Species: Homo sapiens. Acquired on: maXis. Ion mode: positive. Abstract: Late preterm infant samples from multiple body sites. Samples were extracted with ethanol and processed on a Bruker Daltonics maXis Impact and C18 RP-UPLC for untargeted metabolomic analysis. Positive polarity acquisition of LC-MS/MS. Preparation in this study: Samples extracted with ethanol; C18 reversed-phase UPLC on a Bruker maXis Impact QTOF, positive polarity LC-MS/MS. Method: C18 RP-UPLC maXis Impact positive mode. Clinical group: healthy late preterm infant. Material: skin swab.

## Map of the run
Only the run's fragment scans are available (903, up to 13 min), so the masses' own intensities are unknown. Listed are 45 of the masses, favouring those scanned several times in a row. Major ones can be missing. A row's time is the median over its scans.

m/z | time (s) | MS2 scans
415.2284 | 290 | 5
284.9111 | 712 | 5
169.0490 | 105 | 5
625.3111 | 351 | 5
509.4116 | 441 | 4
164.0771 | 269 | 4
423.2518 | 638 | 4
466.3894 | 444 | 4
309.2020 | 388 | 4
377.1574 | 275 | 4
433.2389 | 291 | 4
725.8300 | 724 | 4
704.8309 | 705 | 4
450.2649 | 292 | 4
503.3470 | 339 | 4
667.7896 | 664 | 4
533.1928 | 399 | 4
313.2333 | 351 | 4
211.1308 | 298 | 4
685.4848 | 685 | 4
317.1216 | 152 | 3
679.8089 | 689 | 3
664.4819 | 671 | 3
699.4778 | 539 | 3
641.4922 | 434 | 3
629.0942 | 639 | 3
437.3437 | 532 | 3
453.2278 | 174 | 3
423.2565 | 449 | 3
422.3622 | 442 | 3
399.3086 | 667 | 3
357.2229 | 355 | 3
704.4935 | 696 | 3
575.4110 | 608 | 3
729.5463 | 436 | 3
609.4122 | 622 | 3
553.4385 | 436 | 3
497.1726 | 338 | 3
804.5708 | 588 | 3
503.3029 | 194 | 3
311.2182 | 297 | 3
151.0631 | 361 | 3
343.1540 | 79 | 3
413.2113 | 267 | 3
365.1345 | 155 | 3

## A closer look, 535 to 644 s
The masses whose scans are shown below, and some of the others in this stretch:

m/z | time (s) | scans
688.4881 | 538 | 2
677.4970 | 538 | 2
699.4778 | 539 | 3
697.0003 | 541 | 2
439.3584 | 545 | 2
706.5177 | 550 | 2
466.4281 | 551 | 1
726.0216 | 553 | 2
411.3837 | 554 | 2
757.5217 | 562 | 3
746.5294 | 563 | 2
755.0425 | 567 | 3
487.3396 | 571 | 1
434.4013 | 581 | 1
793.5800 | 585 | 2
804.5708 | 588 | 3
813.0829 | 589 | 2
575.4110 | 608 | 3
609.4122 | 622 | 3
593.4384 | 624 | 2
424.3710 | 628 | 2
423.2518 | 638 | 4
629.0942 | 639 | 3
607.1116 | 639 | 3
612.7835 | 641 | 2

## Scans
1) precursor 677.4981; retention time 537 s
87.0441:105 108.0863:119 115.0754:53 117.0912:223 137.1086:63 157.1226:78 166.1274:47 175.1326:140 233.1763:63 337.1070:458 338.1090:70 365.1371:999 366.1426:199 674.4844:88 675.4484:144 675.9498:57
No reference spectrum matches. Formula: undetermined. Fragments with one fitting formula: 137.1086 C8H13N2+, 87.0441 C4H7O2+.

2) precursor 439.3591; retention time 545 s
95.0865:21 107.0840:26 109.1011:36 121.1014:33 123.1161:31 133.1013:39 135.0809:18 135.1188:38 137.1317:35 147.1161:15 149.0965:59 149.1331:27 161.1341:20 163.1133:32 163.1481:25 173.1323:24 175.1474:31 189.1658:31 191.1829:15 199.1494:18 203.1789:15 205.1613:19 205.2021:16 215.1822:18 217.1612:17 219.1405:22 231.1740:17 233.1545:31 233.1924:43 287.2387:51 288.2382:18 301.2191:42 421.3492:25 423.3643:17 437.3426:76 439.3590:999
C30H47O2+; most likely C30H46O2 as [M+H]+. No structure assigned. Likely class: Prenol lipids.
Chance of each structure for C30H46O2 [M+H]+: 5% CC1(C)C=C2C3CC(=O)C4C5(C)CCC(=O)C(C)(C)C5CCC4(C)C3(C)CCC2(C)CC1; 5% CC1CCC2(C)CCC3(C)C(=CC(=O)C4C5(C)CCC(=O)C(C)(C)C5CCC43C)C2C1C; 90% other
Peaks: m/z 439.3590 C30H47O2+ (precursor); m/z 421.3492 C30H45O+; m/z 287.2387 C20H31O+; m/z 233.1545 C15H21O2+; m/z 231.1740 C16H23O+; m/z 203.1789 C15H23+; m/z 199.1494 C15H19+; m/z 175.1474 C13H19+; m/z 173.1323 C13H17+; m/z 163.1481 C12H19+; m/z 149.1331 C11H17+; m/z 149.0965 C10H13O+; m/z 147.1161 C11H15+; m/z 137.1317 C10H17+; m/z 135.0809 C9H11O+; m/z 133.1013 C10H13+; m/z 123.1161 C9H15+; m/z 121.1014 C9H13+; m/z 109.1011 C8H13+; m/z 107.0840 C8H11+; m/z 95.0865 C7H11+

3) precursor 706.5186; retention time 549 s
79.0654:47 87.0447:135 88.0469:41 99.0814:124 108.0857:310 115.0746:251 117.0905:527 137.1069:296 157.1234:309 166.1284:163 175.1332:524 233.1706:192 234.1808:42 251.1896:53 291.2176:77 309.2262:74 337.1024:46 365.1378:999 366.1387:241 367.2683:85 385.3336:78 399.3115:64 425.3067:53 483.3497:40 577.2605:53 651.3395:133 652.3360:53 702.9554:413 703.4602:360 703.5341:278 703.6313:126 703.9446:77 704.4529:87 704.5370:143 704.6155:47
Tentative composition C41H73NO6P+. Another ion of the same compound would help confirm this.

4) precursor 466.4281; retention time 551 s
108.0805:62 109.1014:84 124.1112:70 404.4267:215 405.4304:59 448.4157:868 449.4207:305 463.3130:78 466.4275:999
Level 4: C29H55NO3 | [M+H]+.
Peaks: m/z 466.4275 C29H56NO3+ (precursor); m/z 448.4157 C29H54NO2+; m/z 404.4267 C28H54N+; m/z 124.1112 C8H14N+; m/z 109.1014 C8H13+; m/z 108.0805 C7H10N+

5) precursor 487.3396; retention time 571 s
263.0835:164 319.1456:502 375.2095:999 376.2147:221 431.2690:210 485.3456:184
C30H48O3P+; most likely C30H47O3P as [M+H]+. No structure assigned. Likely class: Benzene and substituted derivatives.
Chance of each structure for C30H47O3P [M+H]+: 8% CCP(=O)(Oc1ccc(C(C)(C)C)cc1C(C)(C)C)Oc1ccc(C(C)(C)C)cc1C(C)(C)C (in silico); 6% bis(2,4-ditert-butyl-6-methylphenyl) hydrogen phosphite, Cc1cc(C(C)(C)C)cc(C(C)(C)C)c1OP(O)Oc1c(C)cc(C(C)(C)C)cc1C(C)(C)C; 4% bis(2,4-ditert-butylphenyl) ethyl phosphite, CCOP(Oc1ccc(C(C)(C)C)cc1C(C)(C)C)Oc1ccc(C(C)(C)C)cc1C(C)(C)C; 4% bis(2,6-ditert-butyl-4-methylphenyl) hydrogen phosphite, Cc1cc(C(C)(C)C)c(OP(O)Oc2c(C(C)(C)C)cc(C)cc2C(C)(C)C)c(C(C)(C)C)c1; 78% other
Peaks: m/z 431.2690 C26H40O3P+; m/z 375.2095 C22H32O3P+; m/z 319.1456 C18H24O3P+

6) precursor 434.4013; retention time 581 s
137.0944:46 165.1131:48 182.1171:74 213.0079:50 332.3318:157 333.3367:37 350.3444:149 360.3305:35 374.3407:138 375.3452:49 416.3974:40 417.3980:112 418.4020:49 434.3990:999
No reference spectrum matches. Ranked ion formulas (unconfirmed): C28H52NO2+ 0.72. The first would be C28H51NO2 as [M+H]+. Assuming C28H52NO2+: peaks explained: 374.3407 C25H44NO+, 350.3444 C23H44NO+, 332.3318 C23H42N+, 182.1171 C10H16NO2+, 137.0944 C9H13O+.

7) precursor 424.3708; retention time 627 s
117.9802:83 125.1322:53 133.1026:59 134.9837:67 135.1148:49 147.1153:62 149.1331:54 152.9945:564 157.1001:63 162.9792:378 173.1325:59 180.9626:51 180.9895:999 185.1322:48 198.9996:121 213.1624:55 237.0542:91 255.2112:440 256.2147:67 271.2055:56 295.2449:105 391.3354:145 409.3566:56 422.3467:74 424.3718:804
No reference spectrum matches. Formula: undetermined. Fragments with one fitting formula: 149.1331 C11H17+, 125.1322 C9H17+.

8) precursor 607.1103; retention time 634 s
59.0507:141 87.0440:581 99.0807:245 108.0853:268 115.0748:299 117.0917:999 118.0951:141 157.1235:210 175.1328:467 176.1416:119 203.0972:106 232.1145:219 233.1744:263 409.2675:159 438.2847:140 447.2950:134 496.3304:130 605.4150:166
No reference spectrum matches. Formula: undetermined. Fragments with one fitting formula: 157.1235 C9H17O2+, 87.0440 C4H7O2+, 59.0507 C3H7O+.

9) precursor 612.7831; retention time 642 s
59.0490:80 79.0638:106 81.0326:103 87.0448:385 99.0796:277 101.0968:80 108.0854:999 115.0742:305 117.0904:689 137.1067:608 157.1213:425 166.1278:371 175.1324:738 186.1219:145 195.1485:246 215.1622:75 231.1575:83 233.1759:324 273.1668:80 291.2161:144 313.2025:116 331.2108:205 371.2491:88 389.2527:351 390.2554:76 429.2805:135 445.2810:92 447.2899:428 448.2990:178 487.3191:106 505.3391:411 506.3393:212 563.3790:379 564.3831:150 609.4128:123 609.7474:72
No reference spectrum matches. Formula: undetermined. Fragments with one fitting formula: 87.0448 C4H7O2+, 59.0490 C3H7O+.

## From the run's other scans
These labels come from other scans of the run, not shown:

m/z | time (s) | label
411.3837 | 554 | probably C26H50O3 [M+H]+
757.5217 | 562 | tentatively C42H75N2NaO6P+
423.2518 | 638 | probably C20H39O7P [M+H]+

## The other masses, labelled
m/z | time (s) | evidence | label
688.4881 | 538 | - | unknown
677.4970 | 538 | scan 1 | unknown
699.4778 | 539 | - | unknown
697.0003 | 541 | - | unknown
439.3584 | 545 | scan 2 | probably C30H46O2 [M+H]+
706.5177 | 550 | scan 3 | tentatively C41H73NO6P+
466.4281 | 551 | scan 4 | probably C29H55NO3 [M+H]+
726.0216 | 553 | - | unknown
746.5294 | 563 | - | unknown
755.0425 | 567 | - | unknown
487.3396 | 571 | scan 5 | probably C30H47O3P [M+H]+
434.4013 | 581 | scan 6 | unknown
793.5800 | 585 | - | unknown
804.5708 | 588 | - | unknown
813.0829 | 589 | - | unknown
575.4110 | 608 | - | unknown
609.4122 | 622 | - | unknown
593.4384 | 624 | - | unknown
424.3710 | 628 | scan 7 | unknown
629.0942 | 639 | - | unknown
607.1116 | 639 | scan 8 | unknown
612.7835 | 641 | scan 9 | unknown